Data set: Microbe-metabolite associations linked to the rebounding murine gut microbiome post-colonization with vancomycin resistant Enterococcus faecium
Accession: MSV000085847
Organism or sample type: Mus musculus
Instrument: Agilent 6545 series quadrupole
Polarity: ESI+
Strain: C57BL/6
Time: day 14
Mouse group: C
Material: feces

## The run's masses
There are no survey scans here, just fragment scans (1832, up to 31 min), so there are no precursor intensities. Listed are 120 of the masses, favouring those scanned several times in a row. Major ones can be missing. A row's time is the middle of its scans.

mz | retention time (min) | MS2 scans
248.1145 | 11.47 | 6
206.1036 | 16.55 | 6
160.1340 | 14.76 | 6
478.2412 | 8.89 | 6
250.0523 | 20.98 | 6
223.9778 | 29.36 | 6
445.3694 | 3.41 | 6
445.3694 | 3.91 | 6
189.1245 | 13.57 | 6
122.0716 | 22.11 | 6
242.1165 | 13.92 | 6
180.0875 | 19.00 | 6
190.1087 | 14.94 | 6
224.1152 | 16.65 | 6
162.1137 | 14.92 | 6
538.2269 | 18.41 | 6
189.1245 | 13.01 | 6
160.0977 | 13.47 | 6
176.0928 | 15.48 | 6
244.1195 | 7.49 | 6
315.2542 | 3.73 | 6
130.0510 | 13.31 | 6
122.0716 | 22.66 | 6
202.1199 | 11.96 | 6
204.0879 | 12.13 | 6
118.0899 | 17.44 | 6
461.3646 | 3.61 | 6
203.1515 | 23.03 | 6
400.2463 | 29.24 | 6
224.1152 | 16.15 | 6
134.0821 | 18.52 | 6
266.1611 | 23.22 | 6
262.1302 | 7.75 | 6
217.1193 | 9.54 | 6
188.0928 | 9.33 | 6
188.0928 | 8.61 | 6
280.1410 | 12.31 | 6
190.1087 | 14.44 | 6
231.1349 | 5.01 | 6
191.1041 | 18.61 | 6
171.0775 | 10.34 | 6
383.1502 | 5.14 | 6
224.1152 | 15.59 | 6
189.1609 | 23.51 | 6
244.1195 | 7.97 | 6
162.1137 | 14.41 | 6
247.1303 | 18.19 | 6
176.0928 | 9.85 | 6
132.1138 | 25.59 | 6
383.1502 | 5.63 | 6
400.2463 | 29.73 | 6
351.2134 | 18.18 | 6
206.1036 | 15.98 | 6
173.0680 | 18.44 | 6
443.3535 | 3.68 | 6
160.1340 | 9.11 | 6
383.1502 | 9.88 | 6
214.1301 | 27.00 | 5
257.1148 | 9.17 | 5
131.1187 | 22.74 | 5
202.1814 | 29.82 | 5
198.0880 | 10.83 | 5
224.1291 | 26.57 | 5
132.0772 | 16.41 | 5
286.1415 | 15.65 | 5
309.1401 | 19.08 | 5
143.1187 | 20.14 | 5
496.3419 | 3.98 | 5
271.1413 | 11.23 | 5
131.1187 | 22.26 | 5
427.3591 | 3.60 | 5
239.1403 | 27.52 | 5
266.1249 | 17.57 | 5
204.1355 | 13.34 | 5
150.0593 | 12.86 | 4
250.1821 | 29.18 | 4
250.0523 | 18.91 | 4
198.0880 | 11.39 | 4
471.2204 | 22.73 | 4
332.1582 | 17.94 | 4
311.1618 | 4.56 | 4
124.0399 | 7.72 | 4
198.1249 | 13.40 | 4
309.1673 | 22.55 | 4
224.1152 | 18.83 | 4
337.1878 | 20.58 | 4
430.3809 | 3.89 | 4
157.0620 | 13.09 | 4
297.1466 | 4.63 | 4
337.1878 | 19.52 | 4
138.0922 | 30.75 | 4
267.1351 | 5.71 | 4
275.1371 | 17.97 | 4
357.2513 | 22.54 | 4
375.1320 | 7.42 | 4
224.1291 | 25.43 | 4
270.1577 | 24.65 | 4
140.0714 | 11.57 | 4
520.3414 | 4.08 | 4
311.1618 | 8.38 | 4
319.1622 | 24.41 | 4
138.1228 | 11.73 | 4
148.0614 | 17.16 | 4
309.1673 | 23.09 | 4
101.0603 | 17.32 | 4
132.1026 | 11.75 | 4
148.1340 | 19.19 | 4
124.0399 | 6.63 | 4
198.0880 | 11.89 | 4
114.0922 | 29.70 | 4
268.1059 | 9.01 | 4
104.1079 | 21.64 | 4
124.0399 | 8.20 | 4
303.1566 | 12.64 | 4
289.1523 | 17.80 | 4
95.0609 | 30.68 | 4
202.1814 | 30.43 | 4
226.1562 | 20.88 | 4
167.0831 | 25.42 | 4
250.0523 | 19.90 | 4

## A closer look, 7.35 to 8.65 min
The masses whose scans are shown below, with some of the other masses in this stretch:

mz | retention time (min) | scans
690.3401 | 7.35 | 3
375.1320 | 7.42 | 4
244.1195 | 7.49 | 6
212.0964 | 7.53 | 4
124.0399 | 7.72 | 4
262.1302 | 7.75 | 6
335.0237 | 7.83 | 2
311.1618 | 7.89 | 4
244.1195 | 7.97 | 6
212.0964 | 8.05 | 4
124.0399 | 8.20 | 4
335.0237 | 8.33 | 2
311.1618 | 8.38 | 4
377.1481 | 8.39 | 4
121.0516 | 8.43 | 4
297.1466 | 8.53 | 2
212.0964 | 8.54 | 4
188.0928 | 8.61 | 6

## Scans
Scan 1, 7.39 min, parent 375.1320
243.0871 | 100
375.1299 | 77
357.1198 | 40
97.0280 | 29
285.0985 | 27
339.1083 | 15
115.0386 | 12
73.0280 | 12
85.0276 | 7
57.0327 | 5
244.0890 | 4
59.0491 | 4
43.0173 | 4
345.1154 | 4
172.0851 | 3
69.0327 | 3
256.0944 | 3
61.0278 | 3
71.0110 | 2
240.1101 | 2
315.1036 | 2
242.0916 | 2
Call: C17H19N4O6+; most likely C17H18N4O6 as [M+H]+. No structure assigned. (p = 0.98). Likely class: Pteridines and derivatives.
Fragment ions: m/z 57.0327 C3H5O+; m/z 73.0280 C3H5O2+; m/z 85.0276 C4H5O2+; m/z 97.0280 C5H5O2+; m/z 115.0386 C5H7O3+; m/z 243.0871 C12H11N4O2+; m/z 285.0985 C14H13N4O3+ (loss of C3H6O3); m/z 339.1083 C17H15N4O4+ (loss of 2 H2O); m/z 357.1198 C17H17N4O5+ (loss of H2O); m/z 375.1299 C17H19N4O6+ (precursor)

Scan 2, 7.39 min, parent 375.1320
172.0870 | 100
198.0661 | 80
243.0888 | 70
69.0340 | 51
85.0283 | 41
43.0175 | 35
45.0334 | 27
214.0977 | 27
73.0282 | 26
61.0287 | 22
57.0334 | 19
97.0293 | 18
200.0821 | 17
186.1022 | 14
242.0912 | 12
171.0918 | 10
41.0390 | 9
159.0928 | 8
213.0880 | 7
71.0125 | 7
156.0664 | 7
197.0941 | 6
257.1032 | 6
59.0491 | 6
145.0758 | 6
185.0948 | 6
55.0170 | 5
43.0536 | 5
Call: C17H19N4O6+; most likely C17H18N4O6 as [M+H]+. No structure assigned. (p = 0.78). Likely class: Pteridines and derivatives.
Possible structures for C17H18N4O6 [M+H]+ (probability): Cc1cc2nc3c(=O)[nH]c(=O)nc-3n(CC(O)C(O)C(=O)CO)c2cc1C, p=0.31; Cc1cc2nc3c(=O)[nH]c(=O)nc-3n(CC3OC(O)C(O)C3O)c2cc1C, p=0.18; Cc1cc2nc3c(=O)[nH]c(=O)nc-3n(C3OC(CO)C(O)C3O)c2cc1C, p=0.06; Cc1cc2nc3c(=O)[nH]c(=O)nc-3n(C3OCC(O)C(O)C3O)c2cc1C, p=0.04; none of these, p=0.41
Fragment ions: m/z 41.0390 C3H5+; m/z 43.0175 C2H3O+; m/z 43.0536 C3H7+; m/z 45.0334 C2H5O+; m/z 55.0170 C3H3O+; m/z 57.0334 C3H5O+; m/z 59.0491 C3H7O+; m/z 61.0287 C2H5O2+; m/z 69.0340 C4H5O+; m/z 71.0125 C3H3O2+; m/z 73.0282 C3H5O2+; m/z 85.0283 C4H5O2+; m/z 145.0758 C9H9N2+; m/z 171.0918 C11H11N2+; m/z 172.0870 C10H10N3+; m/z 186.1022 C11H12N3+; m/z 198.0661 C11H8N3O+; m/z 200.0821 C11H10N3O+; m/z 214.0977 C12H12N3O+; m/z 242.0912 C13H12N3O2+; m/z 243.0888 C14H13NO3+•; m/z 257.1032 C13H13N4O2+

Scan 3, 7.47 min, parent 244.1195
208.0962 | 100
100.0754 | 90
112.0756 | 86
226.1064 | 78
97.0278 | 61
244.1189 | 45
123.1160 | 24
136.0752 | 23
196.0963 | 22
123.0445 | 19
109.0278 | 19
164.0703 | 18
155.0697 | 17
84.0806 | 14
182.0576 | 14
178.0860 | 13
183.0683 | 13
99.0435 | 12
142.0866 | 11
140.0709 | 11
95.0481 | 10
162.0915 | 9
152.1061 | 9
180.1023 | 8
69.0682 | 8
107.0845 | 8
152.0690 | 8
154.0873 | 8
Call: Composition C11H18NO5+; not identified further. (p = 0.99).
Possible structures for C11H19NO6 [M+H-H2O]+ (probability): O=C1CCCCN1CC1(O)OC(CO)C(O)C1O (in silico), p=0.09; O=C1CCCCN1CC1(O)OCC(O)C(O)C1O (in silico), p=0.04; none of these, p=0.87
Fragment ions: m/z 84.0806 C5H10N+; m/z 95.0481 C6H7O+; m/z 97.0278 C5H5O2+; m/z 99.0435 C5H7O2+; m/z 100.0754 C5H10NO+; m/z 107.0845 C8H11+; m/z 109.0278 C6H5O2+; m/z 112.0756 C6H10NO+; m/z 123.0445 C7H7O2+; m/z 123.1160 C9H15+; m/z 136.0752 C8H10NO+; m/z 140.0709 C7H10NO2+; m/z 142.0866 C7H12NO2+; m/z 152.1061 C9H14NO+ (loss of C2H4O4); m/z 155.0697 C8H11O3+ (loss of C3H7NO2); m/z 162.0915 C10H12NO+; m/z 164.0703 C9H10NO2+; m/z 178.0860 C10H12NO2+; m/z 180.1023 C10H14NO2+ (loss of CH2O2 + H2O); m/z 182.0576 C9H10O4+•; m/z 196.0963 C10H14NO3+ (loss of CH4O2); m/z 208.0962 C11H14NO3+ (loss of 2 H2O); m/z 226.1064 C11H16NO4+ (loss of H2O); m/z 244.1189 C11H18NO5+ (precursor)

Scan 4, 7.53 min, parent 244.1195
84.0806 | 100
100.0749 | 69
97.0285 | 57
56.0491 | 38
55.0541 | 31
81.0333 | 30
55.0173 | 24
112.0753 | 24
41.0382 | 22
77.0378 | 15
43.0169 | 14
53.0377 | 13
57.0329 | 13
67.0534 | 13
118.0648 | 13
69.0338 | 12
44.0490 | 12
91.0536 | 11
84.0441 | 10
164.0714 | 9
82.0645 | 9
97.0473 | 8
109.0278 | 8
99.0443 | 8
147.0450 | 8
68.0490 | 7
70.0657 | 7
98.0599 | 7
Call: Composition C11H18NO5+; not identified further. A better scan would help confirm this. (p = 0.97).
Possible structures for C11H19NO6 [M+H-H2O]+ (probability): O=C1CCCCN1CC1(O)OC(CO)C(O)C1O (in silico), p=0.08; O=C1CCCCN1CC1(O)OCC(O)C(O)C1O (in silico), p=0.03; none of these, p=0.89
Fragment ions: m/z 41.0382 C3H5+; m/z 43.0169 C2H3O+; m/z 44.0490 C2H6N+; m/z 53.0377 C4H5+; m/z 55.0173 C3H3O+; m/z 55.0541 C4H7+; m/z 56.0491 C3H6N+; m/z 57.0329 C3H5O+; m/z 67.0534 C5H7+; m/z 68.0490 C4H6N+; m/z 69.0338 C4H5O+; m/z 70.0657 C4H8N+; m/z 77.0378 C6H5+; m/z 81.0333 C5H5O+; m/z 82.0645 C5H8N+; m/z 84.0441 C4H6NO+; m/z 84.0806 C5H10N+; m/z 91.0536 C7H7+; m/z 97.0285 C5H5O2+; m/z 98.0599 C5H8NO+; m/z 99.0443 C5H7O2+; m/z 100.0749 C5H10NO+; m/z 109.0278 C6H5O2+; m/z 112.0753 C6H10NO+; m/z 118.0648 C8H8N+

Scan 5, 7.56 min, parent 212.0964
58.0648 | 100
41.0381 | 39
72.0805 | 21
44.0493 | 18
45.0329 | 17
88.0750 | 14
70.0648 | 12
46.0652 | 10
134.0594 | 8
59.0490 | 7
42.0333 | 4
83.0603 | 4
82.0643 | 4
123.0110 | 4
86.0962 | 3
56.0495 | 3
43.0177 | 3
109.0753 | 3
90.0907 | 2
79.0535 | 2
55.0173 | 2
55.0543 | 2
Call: Likely C[N+](C)(CCO)CCCS(=O)(=O)[O-] (C7H18NO4S, [M]+). (p = 0.81). Likely class: Organic sulfonic acids and derivatives.
Possible structures for C7H17NO4S [M]+ (probability): C[N+](C)(CCO)CCCS(=O)(=O)[O-], p=0.81; none of these, p=0.19
Fragment ions: m/z 41.0381 C3H5+; m/z 42.0333 C2H4N+; m/z 44.0493 C2H6N+; m/z 45.0329 C2H5O+; m/z 46.0652 C2H8N+; m/z 58.0648 C3H8N+ dimethyliminium; m/z 59.0490 C3H7O+; m/z 70.0648 C4H8N+; m/z 72.0805 C4H10N+; m/z 82.0643 C5H8N+; m/z 88.0750 C4H10NO+

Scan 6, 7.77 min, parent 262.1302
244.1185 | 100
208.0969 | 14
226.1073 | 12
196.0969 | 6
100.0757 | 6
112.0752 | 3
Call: C11H20NO6+; most likely C11H19NO6 as [M+H]+. No structure assigned. (p = 0.97). Likely class: Organooxygen compounds.
Possible structures for C11H19NO6 [M+H]+ (probability): O=C1CCCCN1CC1(O)OC(CO)C(O)C1O (in silico), p=0.12; CC1CCC(=O)N1CC1(O)OCC(O)C(O)C1O, p=0.07; O=C1CCCCN1CC1(O)OCC(O)C(O)C1O (in silico), p=0.05; O=C1CCCCN1C1OC(CO)C(O)C(O)C1O, p=0.05; none of these, p=0.71
Fragment ions: m/z 100.0757 C5H10NO+; m/z 196.0969 C10H14NO3+; m/z 208.0969 C11H14NO3+ (loss of 3 H2O); m/z 226.1073 C11H16NO4+ (loss of 2 H2O); m/z 244.1185 C11H18NO5+ (loss of H2O)

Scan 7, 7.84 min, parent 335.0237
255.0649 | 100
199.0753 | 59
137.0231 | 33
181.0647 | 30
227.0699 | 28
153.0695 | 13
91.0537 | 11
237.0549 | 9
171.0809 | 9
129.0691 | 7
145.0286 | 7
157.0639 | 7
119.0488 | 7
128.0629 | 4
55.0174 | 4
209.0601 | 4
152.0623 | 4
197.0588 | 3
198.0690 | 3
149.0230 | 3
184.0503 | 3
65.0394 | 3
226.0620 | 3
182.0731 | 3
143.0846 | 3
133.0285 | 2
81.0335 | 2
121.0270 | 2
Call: Tentatively [3-(4-hydroxyphenyl)-4-oxochromen-7-yl] hydrogen sulfate, O=c1c(-c2ccc(O)cc2)coc2cc(OS(=O)(=O)O)ccc12 or a related isomer (C15H10O7S, [M+H]+). (p = 0.50). Likely class: Isoflavonoids.
Possible structures for C15H10O7S [M+H]+ (probability): [3-(4-hydroxyphenyl)-4-oxochromen-7-yl] hydrogen sulfate, O=c1c(-c2ccc(O)cc2)coc2cc(OS(=O)(=O)O)ccc12, p=0.15; none of these, p=0.85
Fragment ions: m/z 55.0174 C3H3O+; m/z 91.0537 C7H7+; m/z 119.0488 C8H7O+; m/z 137.0231 C7H5O3+; m/z 145.0286 C9H5O2+; m/z 153.0695 C12H9+; m/z 157.0639 C11H9O+; m/z 171.0809 C12H11O+; m/z 181.0647 C13H9O+; m/z 199.0753 C13H11O2+; m/z 227.0699 C14H11O3+; m/z 237.0549 C15H9O3+ (loss of H2O4S); m/z 255.0649 C15H11O4+ (loss of SO3)

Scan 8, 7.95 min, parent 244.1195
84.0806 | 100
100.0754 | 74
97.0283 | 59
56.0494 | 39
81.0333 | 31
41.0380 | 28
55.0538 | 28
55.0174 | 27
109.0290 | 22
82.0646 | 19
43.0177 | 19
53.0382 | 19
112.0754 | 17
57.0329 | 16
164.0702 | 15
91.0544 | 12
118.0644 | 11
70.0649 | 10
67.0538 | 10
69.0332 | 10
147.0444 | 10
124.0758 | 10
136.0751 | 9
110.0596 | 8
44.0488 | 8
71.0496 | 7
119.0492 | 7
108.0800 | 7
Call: C11H18NO5+; most likely C11H17NO5 as [M+H]+. No structure assigned. A better scan would help confirm this. (p = 0.71).
Fragment ions: m/z 41.0380 C3H5+; m/z 43.0177 C2H3O+; m/z 44.0488 C2H6N+; m/z 53.0382 C4H5+; m/z 55.0174 C3H3O+; m/z 55.0538 C4H7+; m/z 56.0494 C3H6N+; m/z 57.0329 C3H5O+; m/z 67.0538 C5H7+; m/z 69.0332 C4H5O+; m/z 70.0649 C4H8N+; m/z 71.0496 C4H7O+; m/z 81.0333 C5H5O+; m/z 82.0646 C5H8N+; m/z 84.0806 C5H10N+; m/z 91.0544 C7H7+; m/z 97.0283 C5H5O2+; m/z 100.0754 C5H10NO+; m/z 108.0800 C7H10N+; m/z 109.0290 C6H5O2+; m/z 110.0596 C6H8NO+; m/z 112.0754 C6H10NO+; m/z 118.0644 C8H8N+; m/z 119.0492 C8H7O+; m/z 124.0758 C7H10NO+; m/z 136.0751 C8H10NO+; m/z 147.0444 C9H7O2+; m/z 164.0702 C9H10NO2+

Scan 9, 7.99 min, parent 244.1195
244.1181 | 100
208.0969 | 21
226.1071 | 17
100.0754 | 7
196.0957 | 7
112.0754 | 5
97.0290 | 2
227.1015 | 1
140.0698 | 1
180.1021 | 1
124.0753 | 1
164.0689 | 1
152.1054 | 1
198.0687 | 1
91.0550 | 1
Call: Composition C11H18NO5+; not identified further. (p = 0.99). Likely class: Organooxygen compounds.
Possible structures for C11H19NO6 [M+H-H2O]+ (probability): O=C1CCCCN1CC1(O)OC(CO)C(O)C1O (in silico), p=0.09; O=C1CCCCN1CC1(O)OCC(O)C(O)C1O (in silico), p=0.04; none of these, p=0.87
Fragment ions: m/z 97.0290 C5H5O2+; m/z 100.0754 C5H10NO+; m/z 112.0754 C6H10NO+; m/z 140.0698 C7H10NO2+; m/z 196.0957 C10H14NO3+ (loss of CH4O2); m/z 208.0969 C11H14NO3+ (loss of 2 H2O); m/z 226.1071 C11H16NO4+ (loss of H2O); m/z 244.1181 C11H18NO5+ (precursor)

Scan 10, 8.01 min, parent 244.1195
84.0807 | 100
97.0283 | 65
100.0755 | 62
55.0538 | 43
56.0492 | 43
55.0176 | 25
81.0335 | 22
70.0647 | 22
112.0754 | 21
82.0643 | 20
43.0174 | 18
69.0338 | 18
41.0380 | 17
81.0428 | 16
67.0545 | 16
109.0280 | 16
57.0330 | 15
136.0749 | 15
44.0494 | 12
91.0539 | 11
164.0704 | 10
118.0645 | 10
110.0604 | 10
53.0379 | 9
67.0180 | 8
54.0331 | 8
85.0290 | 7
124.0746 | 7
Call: C11H18NO5+; most likely C11H17NO5 as [M+H]+. No structure assigned. A better scan would help confirm this. (p = 0.71).
Fragment ions: m/z 41.0380 C3H5+; m/z 43.0174 C2H3O+; m/z 44.0494 C2H6N+; m/z 53.0379 C4H5+; m/z 54.0331 C3H4N+; m/z 55.0176 C3H3O+; m/z 55.0538 C4H7+; m/z 56.0492 C3H6N+; m/z 57.0330 C3H5O+; m/z 67.0180 C4H3O+; m/z 67.0545 C5H7+; m/z 69.0338 C4H5O+; m/z 70.0647 C4H8N+; m/z 81.0335 C5H5O+; m/z 82.0643 C5H8N+; m/z 84.0807 C5H10N+; m/z 85.0290 C4H5O2+; m/z 91.0539 C7H7+; m/z 97.0283 C5H5O2+; m/z 100.0755 C5H10NO+; m/z 109.0280 C6H5O2+; m/z 110.0604 C6H8NO+; m/z 112.0754 C6H10NO+; m/z 118.0645 C8H8N+; m/z 124.0746 C7H10NO+; m/z 136.0749 C8H10NO+; m/z 164.0704 C9H10NO2+

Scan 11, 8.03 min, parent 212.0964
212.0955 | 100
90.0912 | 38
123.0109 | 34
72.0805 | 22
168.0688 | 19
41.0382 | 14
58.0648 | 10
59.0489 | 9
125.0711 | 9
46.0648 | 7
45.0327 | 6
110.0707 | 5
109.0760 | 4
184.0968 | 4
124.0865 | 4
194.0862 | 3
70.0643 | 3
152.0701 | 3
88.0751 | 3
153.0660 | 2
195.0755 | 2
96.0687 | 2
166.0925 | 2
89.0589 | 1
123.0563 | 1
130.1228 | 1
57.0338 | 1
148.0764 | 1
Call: Composition C7H18NO4S+; not identified further. (p = 1.00). Likely class: Organic sulfonic acids and derivatives.
Fragment ions: m/z 41.0382 C3H5+; m/z 45.0327 C2H5O+; m/z 46.0648 C2H8N+; m/z 58.0648 C3H8N+; m/z 59.0489 C3H7O+; m/z 70.0643 C4H8N+; m/z 72.0805 C4H10N+; m/z 88.0751 C4H10NO+; m/z 90.0912 C4H12NO+; m/z 123.0109 C3H7O3S+ (loss of C4H11NO); m/z 168.0688 C5H14NO3S+ (loss of C2H4O); m/z 212.0955 C7H18NO4S+ (precursor)

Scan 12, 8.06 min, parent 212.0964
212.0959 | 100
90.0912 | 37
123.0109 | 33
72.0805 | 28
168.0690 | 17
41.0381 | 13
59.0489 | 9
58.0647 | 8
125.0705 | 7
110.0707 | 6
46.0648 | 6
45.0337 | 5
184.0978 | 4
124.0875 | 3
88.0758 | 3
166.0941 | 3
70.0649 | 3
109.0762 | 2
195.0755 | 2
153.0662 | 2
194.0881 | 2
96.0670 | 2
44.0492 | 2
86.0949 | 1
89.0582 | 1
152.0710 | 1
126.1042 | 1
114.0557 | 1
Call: Composition C7H18NO4S+; not identified further. (p = 1.00). Likely class: Organic sulfonic acids and derivatives.
Fragment ions: m/z 41.0381 C3H5+; m/z 44.0492 C2H6N+; m/z 45.0337 C2H5O+; m/z 46.0648 C2H8N+; m/z 58.0647 C3H8N+; m/z 59.0489 C3H7O+; m/z 70.0649 C4H8N+; m/z 72.0805 C4H10N+; m/z 88.0758 C4H10NO+; m/z 90.0912 C4H12NO+; m/z 123.0109 C3H7O3S+ (loss of C4H11NO); m/z 168.0690 C5H14NO3S+ (loss of C2H4O); m/z 212.0959 C7H18NO4S+ (precursor)

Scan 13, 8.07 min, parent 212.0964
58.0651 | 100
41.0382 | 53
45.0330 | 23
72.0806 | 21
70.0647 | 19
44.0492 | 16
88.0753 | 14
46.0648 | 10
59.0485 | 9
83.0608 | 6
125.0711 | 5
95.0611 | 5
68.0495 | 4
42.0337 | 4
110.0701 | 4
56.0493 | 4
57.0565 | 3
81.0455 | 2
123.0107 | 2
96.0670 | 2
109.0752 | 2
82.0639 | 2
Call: Likely C[N+](C)(CCO)CCCS(=O)(=O)[O-] (C7H18NO4S, [M]+). (p = 0.81). Likely class: Organic sulfonic acids and derivatives.
Possible structures for C7H17NO4S [M]+ (probability): C[N+](C)(CCO)CCCS(=O)(=O)[O-], p=0.81; none of these, p=0.19
Fragment ions: m/z 41.0382 C3H5+; m/z 42.0337 C2H4N+; m/z 44.0492 C2H6N+; m/z 45.0330 C2H5O+; m/z 46.0648 C2H8N+; m/z 58.0651 C3H8N+ dimethyliminium; m/z 59.0485 C3H7O+; m/z 68.0495 C4H6N+; m/z 70.0647 C4H8N+; m/z 72.0806 C4H10N+; m/z 88.0753 C4H10NO+

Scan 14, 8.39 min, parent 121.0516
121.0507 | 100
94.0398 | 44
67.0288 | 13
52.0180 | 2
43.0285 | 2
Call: Likely Purine, c1ncc2nc[nH]c2n1 (C5H4N4, [M+H]+). (p = 0.86).
Possible structures for C5H4N4 [M+H]+ (probability): Purine, c1ncc2nc[nH]c2n1, p=0.86; none of these, p=0.14
Fragment ions: m/z 52.0180 C3H2N+ (loss of C2H3N3); m/z 67.0288 C3H3N2+ (loss of C2H2N2); m/z 94.0398 C4H4N3+ (loss of HCN); m/z 121.0507 C5H5N4+ (precursor)

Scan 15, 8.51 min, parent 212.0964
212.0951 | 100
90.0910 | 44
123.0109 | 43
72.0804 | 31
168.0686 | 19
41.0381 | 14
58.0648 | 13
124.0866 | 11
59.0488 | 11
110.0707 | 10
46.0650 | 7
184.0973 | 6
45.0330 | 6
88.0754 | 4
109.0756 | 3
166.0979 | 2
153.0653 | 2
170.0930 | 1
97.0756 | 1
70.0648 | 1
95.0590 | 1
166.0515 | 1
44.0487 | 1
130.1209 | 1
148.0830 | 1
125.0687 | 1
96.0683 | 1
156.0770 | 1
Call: Composition C7H18NO4S+; not identified further. (p = 1.00).
Fragment ions: m/z 41.0381 C3H5+; m/z 45.0330 C2H5O+; m/z 46.0650 C2H8N+; m/z 58.0648 C3H8N+; m/z 59.0488 C3H7O+; m/z 72.0804 C4H10N+; m/z 88.0754 C4H10NO+; m/z 90.0910 C4H12NO+; m/z 123.0109 C3H7O3S+ (loss of C4H11NO); m/z 168.0686 C5H14NO3S+ (loss of C2H4O); m/z 212.0951 C7H18NO4S+ (precursor)

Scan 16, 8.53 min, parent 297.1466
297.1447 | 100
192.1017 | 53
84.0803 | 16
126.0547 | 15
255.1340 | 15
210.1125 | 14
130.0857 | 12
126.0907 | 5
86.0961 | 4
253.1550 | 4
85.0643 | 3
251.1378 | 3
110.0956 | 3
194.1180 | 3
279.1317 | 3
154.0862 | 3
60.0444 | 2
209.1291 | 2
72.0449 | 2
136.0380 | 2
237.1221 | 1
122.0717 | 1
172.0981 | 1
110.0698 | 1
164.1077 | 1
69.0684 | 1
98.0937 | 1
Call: C14H21N2O5+; most likely C14H20N2O5 as [M+H]+. No structure assigned. (p = 0.94).
Possible structures for C14H20N2O5 [M+H]+ (probability): CC(=O)NC(CCCCn1cc(O)c(=O)cc1C)C(=O)O (in silico), p=0.07; CC(=O)NC(CCCCn1ccc(=O)c(O)c1C)C(=O)O (in silico), p=0.05; CC(=O)NC(CCCCNCC(=O)c1ccco1)C(=O)O (in silico), p=0.04; none of these, p=0.84
Fragment ions: m/z 60.0444 C2H6NO+; m/z 84.0803 C5H10N+; m/z 85.0643 C5H9O+; m/z 86.0961 C5H12N+; m/z 110.0956 C7H12N+; m/z 126.0547 C6H8NO2+; m/z 126.0907 C7H12NO+; m/z 130.0857 C6H12NO2+; m/z 154.0862 C8H12NO2+; m/z 192.1017 C11H14NO2+; m/z 194.1180 C11H16NO2+; m/z 210.1125 C11H16NO3+ (loss of C3H5NO2); m/z 251.1378 C13H19N2O3+ (loss of CH2O2); m/z 253.1550 C13H21N2O3+ (loss of CO2); m/z 255.1340 C12H19N2O4+ (loss of C2H2O); m/z 297.1447 C14H21N2O5+ (precursor)

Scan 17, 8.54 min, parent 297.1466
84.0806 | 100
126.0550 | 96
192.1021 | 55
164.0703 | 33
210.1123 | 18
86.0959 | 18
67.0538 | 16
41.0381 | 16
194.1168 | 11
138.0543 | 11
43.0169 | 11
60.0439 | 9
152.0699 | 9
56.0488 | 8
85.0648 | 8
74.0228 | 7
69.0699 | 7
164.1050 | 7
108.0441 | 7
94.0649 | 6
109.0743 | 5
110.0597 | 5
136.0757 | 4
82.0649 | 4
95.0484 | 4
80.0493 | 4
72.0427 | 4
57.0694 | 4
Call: Ion formula probably C14H21N2O5+. (p = 0.69). Likely class: Carboxylic acids and derivatives.
Possible structures for C14H20N2O5 [M+H]+ (probability): CC(=O)NC(CCCCn1cc(O)c(=O)cc1C)C(=O)O (in silico), p=0.09; CC(=O)NC(CCCCn1ccc(=O)c(O)c1C)C(=O)O (in silico), p=0.07; none of these, p=0.84
Fragment ions: m/z 41.0381 C3H5+; m/z 43.0169 C2H3O+; m/z 56.0488 C3H6N+; m/z 60.0439 C2H6NO+; m/z 67.0538 C5H7+; m/z 69.0699 C5H9+; m/z 74.0228 C2H4NO2+; m/z 84.0806 C5H10N+; m/z 85.0648 C5H9O+; m/z 86.0959 C5H12N+; m/z 94.0649 C6H8N+; m/z 108.0441 C6H6NO+; m/z 110.0597 C6H8NO+; m/z 126.0550 C6H8NO2+; m/z 136.0757 C8H10NO+; m/z 138.0543 C7H8NO2+; m/z 152.0699 C8H10NO2+; m/z 164.0703 C9H10NO2+; m/z 192.1021 C11H14NO2+; m/z 194.1168 C11H16NO2+; m/z 210.1123 C11H16NO3+ (loss of C3H5NO2)

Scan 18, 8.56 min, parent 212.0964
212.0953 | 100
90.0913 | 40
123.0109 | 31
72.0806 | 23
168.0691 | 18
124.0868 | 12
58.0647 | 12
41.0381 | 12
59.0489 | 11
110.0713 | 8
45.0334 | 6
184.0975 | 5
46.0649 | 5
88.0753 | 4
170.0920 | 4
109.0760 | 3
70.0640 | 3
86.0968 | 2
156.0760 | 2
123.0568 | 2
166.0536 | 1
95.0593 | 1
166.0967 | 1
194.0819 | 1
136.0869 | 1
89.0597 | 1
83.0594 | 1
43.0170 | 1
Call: Composition C7H18NO4S+; not identified further. (p = 1.00). Likely class: Organic sulfonic acids and derivatives.
Fragment ions: m/z 41.0381 C3H5+; m/z 45.0334 C2H5O+; m/z 46.0649 C2H8N+; m/z 58.0647 C3H8N+; m/z 59.0489 C3H7O+; m/z 72.0806 C4H10N+; m/z 86.0968 C5H12N+; m/z 88.0753 C4H10NO+; m/z 90.0913 C4H12NO+; m/z 123.0109 C3H7O3S+ (loss of C4H11NO); m/z 168.0691 C5H14NO3S+ (loss of C2H4O); m/z 212.0953 C7H18NO4S+ (precursor)

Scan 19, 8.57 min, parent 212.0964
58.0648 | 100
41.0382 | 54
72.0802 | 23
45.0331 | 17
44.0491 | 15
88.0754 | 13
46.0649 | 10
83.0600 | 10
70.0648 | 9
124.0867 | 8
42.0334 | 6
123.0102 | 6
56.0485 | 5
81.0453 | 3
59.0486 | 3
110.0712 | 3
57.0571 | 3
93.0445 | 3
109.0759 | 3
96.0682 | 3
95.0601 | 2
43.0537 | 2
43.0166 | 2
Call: Likely C[N+](C)(CCO)CCCS(=O)(=O)[O-] (C7H18NO4S, [M]+). (p = 0.81). Likely class: Organic sulfonic acids and derivatives.
Possible structures for C7H17NO4S [M]+ (probability): C[N+](C)(CCO)CCCS(=O)(=O)[O-], p=0.81; none of these, p=0.19
Fragment ions: m/z 41.0382 C3H5+; m/z 42.0334 C2H4N+; m/z 44.0491 C2H6N+; m/z 45.0331 C2H5O+; m/z 46.0649 C2H8N+; m/z 56.0485 C3H6N+; m/z 58.0648 C3H8N+ dimethyliminium; m/z 70.0648 C4H8N+; m/z 72.0802 C4H10N+; m/z 88.0754 C4H10NO+; m/z 123.0102 C3H7O3S+ (loss of C4H11NO)

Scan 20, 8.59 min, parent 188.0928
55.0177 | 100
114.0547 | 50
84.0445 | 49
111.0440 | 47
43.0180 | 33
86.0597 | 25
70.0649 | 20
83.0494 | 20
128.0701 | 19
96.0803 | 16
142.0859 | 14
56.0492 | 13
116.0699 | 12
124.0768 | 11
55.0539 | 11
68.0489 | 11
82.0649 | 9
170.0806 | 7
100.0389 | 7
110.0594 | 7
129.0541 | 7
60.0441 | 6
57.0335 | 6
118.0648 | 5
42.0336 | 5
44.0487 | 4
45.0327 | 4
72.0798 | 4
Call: Composition C8H14NO4+; not identified further. (p = 0.99).
Fragment ions: m/z 42.0336 C2H4N+; m/z 43.0180 C2H3O+; m/z 44.0487 C2H6N+; m/z 45.0327 C2H5O+; m/z 55.0177 C3H3O+; m/z 55.0539 C4H7+; m/z 56.0492 C3H6N+; m/z 57.0335 C3H5O+; m/z 60.0441 C2H6NO+; m/z 68.0489 C4H6N+; m/z 70.0649 C4H8N+; m/z 82.0649 C5H8N+; m/z 83.0494 C5H7O+; m/z 84.0445 C4H6NO+; m/z 86.0597 C4H8NO+; m/z 96.0803 C6H10N+ (loss of C2H4O4); m/z 100.0389 C4H6NO2+ (loss of C4H8O2); m/z 110.0594 C6H8NO+ (loss of C2H6O3); m/z 111.0440 C6H7O2+ (loss of C2H7NO2); m/z 114.0547 C5H8NO2+ (loss of C3H6O2); m/z 116.0699 C5H10NO2+ (loss of C3H4O2); m/z 128.0701 C6H10NO2+ (loss of C2H4O2); m/z 129.0541 C6H9O3+ (loss of C2H5NO); m/z 142.0859 C7H12NO2+ (loss of CH2O2); m/z 170.0806 C8H12NO3+ (loss of H2O)

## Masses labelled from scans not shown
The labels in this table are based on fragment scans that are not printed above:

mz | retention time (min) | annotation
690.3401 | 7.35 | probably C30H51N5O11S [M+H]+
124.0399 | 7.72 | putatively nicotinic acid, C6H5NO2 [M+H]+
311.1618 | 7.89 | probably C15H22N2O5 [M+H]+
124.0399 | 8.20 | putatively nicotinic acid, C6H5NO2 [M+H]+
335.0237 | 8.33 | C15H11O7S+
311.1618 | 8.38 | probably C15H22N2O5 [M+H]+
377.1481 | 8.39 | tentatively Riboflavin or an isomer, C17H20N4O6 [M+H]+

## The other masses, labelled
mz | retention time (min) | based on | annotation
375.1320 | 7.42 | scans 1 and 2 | probably C17H18N4O6 [M+H]+
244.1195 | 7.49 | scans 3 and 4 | C11H18NO5+
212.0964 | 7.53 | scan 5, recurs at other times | likely C[N+](C)(CCO)CCCS(=O)(=O)[O-], C7H18NO4S [M]+, usually a lab contaminant (perhaps background, or a peak's tail)
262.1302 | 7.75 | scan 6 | probably C11H19NO6 [M+H]+
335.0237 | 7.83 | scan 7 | tentatively [3-(4-hydroxyphenyl)-4-oxochromen-7-yl] hydrogen sulfate or an isomer, C15H10O7S [M+H]+
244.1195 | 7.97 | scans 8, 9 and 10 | probably C11H17NO5 [M+H]+
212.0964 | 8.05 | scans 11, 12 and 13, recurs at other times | likely C[N+](C)(CCO)CCCS(=O)(=O)[O-], C7H18NO4S [M]+, usually a lab contaminant (perhaps background, or a peak's tail)
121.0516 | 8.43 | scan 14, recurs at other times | likely Purine, C5H4N4 [M+H]+ (perhaps background, or a peak's tail)
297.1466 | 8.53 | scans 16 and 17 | probably C14H20N2O5 [M+H]+
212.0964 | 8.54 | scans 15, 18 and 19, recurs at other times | likely C[N+](C)(CCO)CCCS(=O)(=O)[O-], C7H18NO4S [M]+, usually a lab contaminant (perhaps background, or a peak's tail)
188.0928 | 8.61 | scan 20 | C8H14NO4+